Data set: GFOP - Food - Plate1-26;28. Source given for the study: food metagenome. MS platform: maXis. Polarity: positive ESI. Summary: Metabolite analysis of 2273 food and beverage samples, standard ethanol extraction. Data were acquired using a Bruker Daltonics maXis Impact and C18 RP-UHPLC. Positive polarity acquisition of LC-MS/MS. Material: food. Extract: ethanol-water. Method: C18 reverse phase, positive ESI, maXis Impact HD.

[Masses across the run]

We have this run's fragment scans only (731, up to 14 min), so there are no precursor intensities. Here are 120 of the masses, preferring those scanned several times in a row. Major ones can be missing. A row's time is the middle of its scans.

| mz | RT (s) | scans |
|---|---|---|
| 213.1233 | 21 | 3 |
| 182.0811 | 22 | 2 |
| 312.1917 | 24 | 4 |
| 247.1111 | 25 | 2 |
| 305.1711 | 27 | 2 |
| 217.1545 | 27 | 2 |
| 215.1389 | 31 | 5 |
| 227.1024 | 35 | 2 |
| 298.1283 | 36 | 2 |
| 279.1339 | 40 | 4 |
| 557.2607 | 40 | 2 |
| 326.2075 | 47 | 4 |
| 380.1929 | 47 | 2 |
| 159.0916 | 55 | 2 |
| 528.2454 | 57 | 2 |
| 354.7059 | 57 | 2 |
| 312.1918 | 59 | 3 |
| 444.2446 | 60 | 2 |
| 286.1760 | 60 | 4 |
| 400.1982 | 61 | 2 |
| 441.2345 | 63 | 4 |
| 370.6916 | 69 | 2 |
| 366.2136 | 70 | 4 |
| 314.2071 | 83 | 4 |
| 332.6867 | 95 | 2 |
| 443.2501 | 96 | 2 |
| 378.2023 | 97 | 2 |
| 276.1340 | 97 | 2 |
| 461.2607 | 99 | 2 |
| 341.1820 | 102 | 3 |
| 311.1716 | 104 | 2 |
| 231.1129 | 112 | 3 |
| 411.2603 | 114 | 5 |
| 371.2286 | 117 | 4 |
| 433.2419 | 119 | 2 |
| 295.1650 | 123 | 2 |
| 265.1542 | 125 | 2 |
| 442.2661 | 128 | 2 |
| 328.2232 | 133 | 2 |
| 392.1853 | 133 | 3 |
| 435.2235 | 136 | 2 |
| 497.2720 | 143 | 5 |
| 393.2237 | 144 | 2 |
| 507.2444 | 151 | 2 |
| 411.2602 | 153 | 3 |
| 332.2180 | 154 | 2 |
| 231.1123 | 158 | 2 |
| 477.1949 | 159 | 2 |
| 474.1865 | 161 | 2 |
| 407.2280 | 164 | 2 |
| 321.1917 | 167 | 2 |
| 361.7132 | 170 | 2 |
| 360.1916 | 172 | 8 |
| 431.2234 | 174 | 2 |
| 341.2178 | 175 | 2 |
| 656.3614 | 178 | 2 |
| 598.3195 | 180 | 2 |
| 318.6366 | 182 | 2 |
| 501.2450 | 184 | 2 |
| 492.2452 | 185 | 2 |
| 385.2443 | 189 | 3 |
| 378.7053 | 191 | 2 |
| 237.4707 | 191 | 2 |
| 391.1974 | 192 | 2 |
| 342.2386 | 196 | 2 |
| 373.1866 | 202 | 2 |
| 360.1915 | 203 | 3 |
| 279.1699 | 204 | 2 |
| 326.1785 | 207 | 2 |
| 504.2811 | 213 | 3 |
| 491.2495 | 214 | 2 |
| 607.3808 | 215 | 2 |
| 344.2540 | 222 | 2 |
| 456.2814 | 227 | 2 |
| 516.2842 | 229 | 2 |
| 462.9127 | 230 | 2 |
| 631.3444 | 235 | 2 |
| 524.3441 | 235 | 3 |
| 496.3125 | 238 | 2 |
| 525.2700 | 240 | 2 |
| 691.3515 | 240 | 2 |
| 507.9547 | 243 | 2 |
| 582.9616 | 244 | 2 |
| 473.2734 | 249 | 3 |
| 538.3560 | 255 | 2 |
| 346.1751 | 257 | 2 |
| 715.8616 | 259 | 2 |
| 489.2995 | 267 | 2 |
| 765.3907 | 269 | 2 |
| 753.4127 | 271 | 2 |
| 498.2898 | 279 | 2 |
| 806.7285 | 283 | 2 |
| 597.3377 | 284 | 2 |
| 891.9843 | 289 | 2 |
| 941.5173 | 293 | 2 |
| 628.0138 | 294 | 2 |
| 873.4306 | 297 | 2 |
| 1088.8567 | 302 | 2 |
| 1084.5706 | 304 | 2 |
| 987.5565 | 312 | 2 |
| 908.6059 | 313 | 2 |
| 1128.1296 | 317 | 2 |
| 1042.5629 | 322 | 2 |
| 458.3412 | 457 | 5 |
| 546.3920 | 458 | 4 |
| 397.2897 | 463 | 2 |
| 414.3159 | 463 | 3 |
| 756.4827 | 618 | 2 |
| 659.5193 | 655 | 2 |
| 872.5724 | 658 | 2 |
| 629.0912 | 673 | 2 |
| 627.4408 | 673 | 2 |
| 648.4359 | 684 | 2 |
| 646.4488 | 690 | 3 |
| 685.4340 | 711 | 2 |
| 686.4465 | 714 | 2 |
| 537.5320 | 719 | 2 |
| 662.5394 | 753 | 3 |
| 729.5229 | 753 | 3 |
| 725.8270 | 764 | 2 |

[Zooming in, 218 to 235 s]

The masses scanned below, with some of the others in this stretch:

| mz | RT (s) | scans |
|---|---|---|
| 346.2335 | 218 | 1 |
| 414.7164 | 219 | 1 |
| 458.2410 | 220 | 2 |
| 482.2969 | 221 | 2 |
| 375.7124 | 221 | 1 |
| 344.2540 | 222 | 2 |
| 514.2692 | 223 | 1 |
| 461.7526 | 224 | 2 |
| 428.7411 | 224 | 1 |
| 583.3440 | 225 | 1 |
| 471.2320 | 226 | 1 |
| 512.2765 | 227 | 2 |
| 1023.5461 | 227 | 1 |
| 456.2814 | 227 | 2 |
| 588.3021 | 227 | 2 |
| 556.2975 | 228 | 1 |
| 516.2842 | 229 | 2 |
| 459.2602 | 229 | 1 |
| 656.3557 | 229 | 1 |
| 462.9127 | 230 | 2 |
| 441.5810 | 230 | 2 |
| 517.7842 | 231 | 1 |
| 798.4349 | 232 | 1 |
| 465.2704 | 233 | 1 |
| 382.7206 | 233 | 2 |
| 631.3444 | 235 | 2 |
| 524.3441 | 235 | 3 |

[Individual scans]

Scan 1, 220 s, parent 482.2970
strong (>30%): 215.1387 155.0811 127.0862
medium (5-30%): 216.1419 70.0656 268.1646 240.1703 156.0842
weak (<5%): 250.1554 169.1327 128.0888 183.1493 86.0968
Fragments with one fitting formula: 155.0811 C7H11N2O2+, 127.0862 C6H11N2O+, 70.0656 C4H8N+. Ranked ion formulas (unconfirmed): C23H40N5O6+ 0.10. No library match.

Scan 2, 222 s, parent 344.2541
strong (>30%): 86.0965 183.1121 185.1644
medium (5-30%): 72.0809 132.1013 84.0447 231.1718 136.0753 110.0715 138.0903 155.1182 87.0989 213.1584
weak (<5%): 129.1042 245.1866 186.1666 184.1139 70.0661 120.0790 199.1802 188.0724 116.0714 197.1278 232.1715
Likely formula C17H33N3O4 ([M+H]+, ion C17H34N3O4+). Class: Polypeptides.
Peak assignments:
231.1718 = C14H21N3+•
185.1644 = C10H21N2O+
183.1121 = C9H15N2O2+
155.1182 = C8H15N2O+
138.0903 = C8H12NO+
136.0753 = C8H10NO+
132.1013 = C6H14NO2+
110.0715 = C5H8N3+
86.0965 = C5H12N+
84.0447 = C4H6NO+
72.0809 = C4H10N+

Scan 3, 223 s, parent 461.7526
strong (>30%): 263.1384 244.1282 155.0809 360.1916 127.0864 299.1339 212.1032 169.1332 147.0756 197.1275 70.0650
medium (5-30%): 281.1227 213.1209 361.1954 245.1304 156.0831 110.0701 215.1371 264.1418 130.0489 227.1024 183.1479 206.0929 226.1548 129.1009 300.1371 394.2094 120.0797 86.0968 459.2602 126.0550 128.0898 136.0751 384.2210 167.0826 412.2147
Fragments with one fitting formula: 169.1332 C9H17N2O+, 136.0751 C8H10NO+, 127.0864 C6H11N2O+, 126.0550 C6H8NO2+, 86.0968 C5H12N+, 70.0650 C4H8N+. Commonly read as 70.0650 (proline immonium), though other structures fit. Formula: undetermined. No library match.

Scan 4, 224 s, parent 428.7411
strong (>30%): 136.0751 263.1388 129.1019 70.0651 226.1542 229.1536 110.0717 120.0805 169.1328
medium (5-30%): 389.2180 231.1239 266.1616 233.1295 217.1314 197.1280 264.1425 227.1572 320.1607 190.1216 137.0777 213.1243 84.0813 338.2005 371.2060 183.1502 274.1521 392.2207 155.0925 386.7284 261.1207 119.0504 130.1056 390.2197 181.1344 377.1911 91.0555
Fragments with one fitting formula: 155.0925 C6H11N4O+, 136.0751 C8H10NO+, 129.1019 C6H13N2O+, 120.0805 C8H10N+, 84.0813 C5H10N+, 70.0651 C4H8N+. Commonly read as 136.0751 (tyrosine immonium), 120.0805 (phenylalanine immonium), 70.0651 (proline immonium), though other structures fit. Formula: undetermined. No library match.

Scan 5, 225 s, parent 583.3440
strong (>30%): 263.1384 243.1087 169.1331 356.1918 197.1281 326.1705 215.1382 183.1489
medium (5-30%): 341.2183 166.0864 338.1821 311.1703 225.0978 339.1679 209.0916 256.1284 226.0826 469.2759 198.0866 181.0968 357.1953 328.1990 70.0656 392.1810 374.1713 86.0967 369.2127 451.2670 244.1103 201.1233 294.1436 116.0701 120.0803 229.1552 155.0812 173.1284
Fragments with one fitting formula: 173.1284 C8H17N2O2+, 169.1331 C9H17N2O+, 166.0864 C9H12NO2+, 155.0812 C7H11N2O2+, 120.0803 C8H10N+, 116.0701 C5H10NO2+, 86.0967 C5H12N+, 70.0656 C4H8N+. Ranked ion formulas (unconfirmed): C27H47N6O8+ 0.37. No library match.

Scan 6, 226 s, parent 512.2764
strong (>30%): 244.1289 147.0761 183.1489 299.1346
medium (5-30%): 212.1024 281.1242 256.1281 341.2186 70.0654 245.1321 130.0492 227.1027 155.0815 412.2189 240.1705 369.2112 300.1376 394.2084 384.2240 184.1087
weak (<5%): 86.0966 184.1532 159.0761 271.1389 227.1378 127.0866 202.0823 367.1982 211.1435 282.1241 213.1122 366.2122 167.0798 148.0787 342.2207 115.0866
Fragments with one fitting formula: 155.0815 C7H11N2O2+, 147.0761 C5H11N2O3+, 130.0492 C5H8NO3+, 70.0654 C4H8N+. Formula: undetermined. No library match.

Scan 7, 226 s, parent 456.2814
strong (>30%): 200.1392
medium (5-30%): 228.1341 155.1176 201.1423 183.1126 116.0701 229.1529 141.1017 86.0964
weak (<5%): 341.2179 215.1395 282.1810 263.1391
Likely formula C21H37N5O6 ([M+H]+, ion C21H38N5O6+).
Peak assignments:
341.2179 = C16H29N4O4+
228.1341 = C10H18N3O3+
200.1392 = C9H18N3O2+
183.1126 = C9H15N2O2+
155.1176 = C8H15N2O+
141.1017 = C7H13N2O+
116.0701 = C5H10NO2+
86.0964 = C5H12N+
Ranked candidates for C21H37N5O6 [M+H]+:
CC(C)CC(NC(=O)C(N)CC(N)=O)C(=O)NC(CC(C)C)C(=O)N1CCCC1C(=O)O (in silico) 5%
CCC(C)C(NC(=O)C(N)CC(N)=O)C(=O)NC(CC(C)C)C(=O)N1CCCC1C(=O)O (in silico) 4%
CCC(C)C(NC(=O)C(CC(C)C)NC(=O)C(N)CC(N)=O)C(=O)N1CCCC1C(=O)O (in silico) 3%
other 88%

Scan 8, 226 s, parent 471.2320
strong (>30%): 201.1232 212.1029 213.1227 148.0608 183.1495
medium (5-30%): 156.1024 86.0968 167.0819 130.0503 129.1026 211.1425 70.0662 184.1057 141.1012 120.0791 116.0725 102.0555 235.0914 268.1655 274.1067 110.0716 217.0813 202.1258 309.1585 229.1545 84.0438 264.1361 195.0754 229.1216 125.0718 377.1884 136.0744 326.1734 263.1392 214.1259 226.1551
Fragments with one fitting formula: 130.0503 C5H8NO3+, 129.1026 C6H13N2O+, 86.0968 C5H12N+, 84.0438 C4H6NO+. Commonly read as 86.0968 (leucine or isoleucine immonium), though other structures fit. Formula: undetermined. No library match.

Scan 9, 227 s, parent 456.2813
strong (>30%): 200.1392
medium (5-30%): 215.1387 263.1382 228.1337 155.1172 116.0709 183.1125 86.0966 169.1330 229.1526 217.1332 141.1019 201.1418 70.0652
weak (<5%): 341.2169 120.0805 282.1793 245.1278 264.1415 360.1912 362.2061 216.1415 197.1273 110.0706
Likely formula C21H37N5O6 ([M+H]+, ion C21H38N5O6+).
Peak assignments:
341.2169 = C16H29N4O4+
263.1382 = C14H19N2O3+
228.1337 = C10H18N3O3+
217.1332 = C13H17N2O+
215.1387 = C10H19N2O3+
200.1392 = C9H18N3O2+
183.1125 = C9H15N2O2+
169.1330 = C9H17N2O+
155.1172 = C8H15N2O+
141.1019 = C7H13N2O+
120.0805 = C8H10N+
116.0709 = C5H10NO2+
86.0966 = C5H12N+
70.0652 = C4H8N+
Ranked candidates for C21H37N5O6 [M+H]+:
CC(C)CC(NC(=O)C(N)CC(N)=O)C(=O)NC(CC(C)C)C(=O)N1CCCC1C(=O)O (in silico) 5%
CCC(C)C(NC(=O)C(N)CC(N)=O)C(=O)NC(CC(C)C)C(=O)N1CCCC1C(=O)O (in silico) 4%
CCC(C)C(NC(=O)C(CC(C)C)NC(=O)C(N)CC(N)=O)C(=O)N1CCCC1C(=O)O (in silico) 3%
other 88%

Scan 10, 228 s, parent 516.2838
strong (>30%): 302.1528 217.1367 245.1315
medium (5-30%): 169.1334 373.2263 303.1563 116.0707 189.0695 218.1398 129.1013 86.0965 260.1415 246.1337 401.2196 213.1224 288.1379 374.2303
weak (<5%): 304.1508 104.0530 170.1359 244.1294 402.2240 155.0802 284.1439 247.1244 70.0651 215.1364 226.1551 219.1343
Ion formula probably C26H38N5O6+. This scan alone may not settle the call.

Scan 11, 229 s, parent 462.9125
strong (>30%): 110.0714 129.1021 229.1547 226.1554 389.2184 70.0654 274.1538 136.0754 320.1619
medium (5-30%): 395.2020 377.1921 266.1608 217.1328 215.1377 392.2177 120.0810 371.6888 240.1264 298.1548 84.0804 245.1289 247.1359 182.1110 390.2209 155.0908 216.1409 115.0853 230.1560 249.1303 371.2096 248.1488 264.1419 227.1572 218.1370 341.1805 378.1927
Fragments with one fitting formula: 136.0754 C8H10NO+, 129.1021 C6H13N2O+, 120.0810 C8H10N+, 110.0714 C5H8N3+, 84.0804 C5H10N+, 70.0654 C4H8N+. Commonly read as 136.0754 (tyrosine immonium), 120.0810 (phenylalanine immonium), 110.0714 (histidine immonium), though other structures fit. Formula: undetermined. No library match.

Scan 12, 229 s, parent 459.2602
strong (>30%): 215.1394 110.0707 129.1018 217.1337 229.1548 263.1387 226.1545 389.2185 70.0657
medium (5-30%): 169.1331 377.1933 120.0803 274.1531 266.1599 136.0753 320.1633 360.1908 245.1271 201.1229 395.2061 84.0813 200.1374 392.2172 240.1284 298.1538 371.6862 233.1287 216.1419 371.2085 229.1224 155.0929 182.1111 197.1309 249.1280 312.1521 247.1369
Likely formula C24H34N4O5 ([M+H]+, ion C24H35N4O5+). Class: Polypeptides. This scan alone may not settle the call.
Peak assignments:
395.2061 = C22H27N4O3+
392.2172 = C20H30N3O5+ (loss of C4H5N)
389.2185 = C20H29N4O4+ (loss of C4H6O)
377.1933 = C19H27N3O5+•
360.1908 = C19H26N3O4+ (loss of C5H9NO)
320.1633 = C21H22NO2+
298.1538 = C17H20N3O2+
263.1387 = C14H19N2O3+
249.1280 = C18H17O+
245.1271 = C14H17N2O2+
233.1287 = C13H17N2O2+
229.1548 = C11H21N2O3+
229.1224 = C15H17O2+
226.1545 = C11H20N3O2+
217.1337 = C13H17N2O+
215.1394 = C10H19N2O3+
201.1229 = C9H17N2O3+
169.1331 = C9H17N2O+
155.0929 = C6H11N4O+
136.0753 = C8H10NO+
129.1018 = C6H13N2O+
120.0803 = C8H10N+
110.0707 = C5H8N3+
84.0813 = C5H10N+
70.0657 = C4H8N+
Ranked candidates for C24H34N4O5 [M+H]+:
CC(C)C(N)C(=O)N1CCCC1C(=O)N1CCCC1C(=O)NC(Cc1ccccc1)C(=O)O (in silico) 12%
other 88%

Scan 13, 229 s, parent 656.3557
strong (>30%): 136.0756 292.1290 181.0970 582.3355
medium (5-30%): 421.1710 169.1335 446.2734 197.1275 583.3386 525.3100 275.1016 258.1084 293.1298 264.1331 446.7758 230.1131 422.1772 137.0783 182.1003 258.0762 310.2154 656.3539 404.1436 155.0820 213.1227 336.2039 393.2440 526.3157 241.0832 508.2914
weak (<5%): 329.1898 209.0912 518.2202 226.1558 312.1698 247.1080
Fragments with one fitting formula: 169.1335 C9H17N2O+, 136.0756 C8H10NO+. Commonly read as 136.0756 (tyrosine immonium), though other structures fit. Formula: undetermined. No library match.

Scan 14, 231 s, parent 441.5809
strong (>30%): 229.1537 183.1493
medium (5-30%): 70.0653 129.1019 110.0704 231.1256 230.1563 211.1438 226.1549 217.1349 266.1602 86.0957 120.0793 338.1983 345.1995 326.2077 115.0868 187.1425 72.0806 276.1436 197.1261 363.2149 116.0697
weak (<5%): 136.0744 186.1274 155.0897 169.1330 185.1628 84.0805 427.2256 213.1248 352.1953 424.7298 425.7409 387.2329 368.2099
Fragments with one fitting formula: 129.1019 C6H13N2O+, 115.0868 C5H11N2O+, 86.0957 C5H12N+, 72.0806 C4H10N+, 70.0653 C4H8N+. Commonly read as 70.0653 (proline immonium), though other structures fit. Formula: undetermined. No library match.

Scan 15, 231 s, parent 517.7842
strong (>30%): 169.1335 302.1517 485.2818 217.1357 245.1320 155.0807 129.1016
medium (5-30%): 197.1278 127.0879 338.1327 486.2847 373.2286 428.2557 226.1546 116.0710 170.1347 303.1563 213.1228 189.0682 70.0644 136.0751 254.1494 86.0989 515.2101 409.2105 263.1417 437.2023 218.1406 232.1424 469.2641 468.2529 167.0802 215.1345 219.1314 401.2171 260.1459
Fragments with one fitting formula: 169.1335 C9H17N2O+, 116.0710 C5H10NO2+, 70.0644 C4H8N+. Formula: undetermined. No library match.

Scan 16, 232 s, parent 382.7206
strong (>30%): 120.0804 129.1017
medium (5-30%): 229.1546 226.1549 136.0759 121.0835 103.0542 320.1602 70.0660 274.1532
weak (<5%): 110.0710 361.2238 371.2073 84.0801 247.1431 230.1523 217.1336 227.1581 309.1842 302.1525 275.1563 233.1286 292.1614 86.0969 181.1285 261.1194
Fragments with one fitting formula: 136.0759 C8H10NO+, 129.1017 C6H13N2O+, 120.0804 C8H10N+, 103.0542 C8H7+. Commonly read as 120.0804 (phenylalanine immonium), though other structures fit. Formula: undetermined. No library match.

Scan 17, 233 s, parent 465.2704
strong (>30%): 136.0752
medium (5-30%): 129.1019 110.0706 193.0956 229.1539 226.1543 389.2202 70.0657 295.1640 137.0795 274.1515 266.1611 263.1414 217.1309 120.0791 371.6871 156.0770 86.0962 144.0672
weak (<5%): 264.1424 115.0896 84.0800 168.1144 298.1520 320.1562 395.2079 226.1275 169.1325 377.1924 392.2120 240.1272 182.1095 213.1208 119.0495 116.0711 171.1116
Ion formula probably C23H37N4O6+.
Peak assignments:
395.2079 = C22H27N4O3+
295.1640 = C15H23N2O4+
229.1539 = C11H21N2O3+
226.1543 = C11H20N3O2+
226.1275 = C8H20NO6+
169.1325 = C9H17N2O+
156.0770 = C6H10N3O2+
136.0752 = C8H10NO+
129.1019 = C6H13N2O+
110.0706 = C5H8N3+
86.0962 = C5H12N+
84.0800 = C5H10N+
70.0657 = C4H8N+

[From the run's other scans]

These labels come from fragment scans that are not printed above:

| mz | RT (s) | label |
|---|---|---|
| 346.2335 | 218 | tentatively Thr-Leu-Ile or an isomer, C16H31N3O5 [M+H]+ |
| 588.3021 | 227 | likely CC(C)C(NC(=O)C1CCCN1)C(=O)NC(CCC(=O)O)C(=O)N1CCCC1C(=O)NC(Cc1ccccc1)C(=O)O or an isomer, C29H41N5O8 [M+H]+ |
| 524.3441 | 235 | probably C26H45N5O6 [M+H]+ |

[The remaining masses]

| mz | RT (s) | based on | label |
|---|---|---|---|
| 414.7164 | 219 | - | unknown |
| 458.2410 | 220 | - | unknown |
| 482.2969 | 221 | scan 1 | unknown |
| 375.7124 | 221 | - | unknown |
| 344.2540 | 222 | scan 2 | probably C17H33N3O4 [M+H]+ |
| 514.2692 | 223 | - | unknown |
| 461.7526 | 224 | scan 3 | unknown |
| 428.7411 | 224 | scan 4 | unknown |
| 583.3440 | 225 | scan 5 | unknown |
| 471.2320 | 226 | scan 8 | unknown |
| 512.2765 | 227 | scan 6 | unknown |
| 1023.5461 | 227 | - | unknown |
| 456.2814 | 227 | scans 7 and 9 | probably C21H37N5O6 [M+H]+ |
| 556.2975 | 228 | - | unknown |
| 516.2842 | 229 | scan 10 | tentatively C26H38N5O6+ |
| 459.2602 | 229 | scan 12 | probably C24H34N4O5 [M+H]+ |
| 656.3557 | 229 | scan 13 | unknown |
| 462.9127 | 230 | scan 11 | unknown |
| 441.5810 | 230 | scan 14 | unknown |
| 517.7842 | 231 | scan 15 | unknown |
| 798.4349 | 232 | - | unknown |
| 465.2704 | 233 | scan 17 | tentatively C23H37N4O6+ |
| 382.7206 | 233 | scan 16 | unknown |
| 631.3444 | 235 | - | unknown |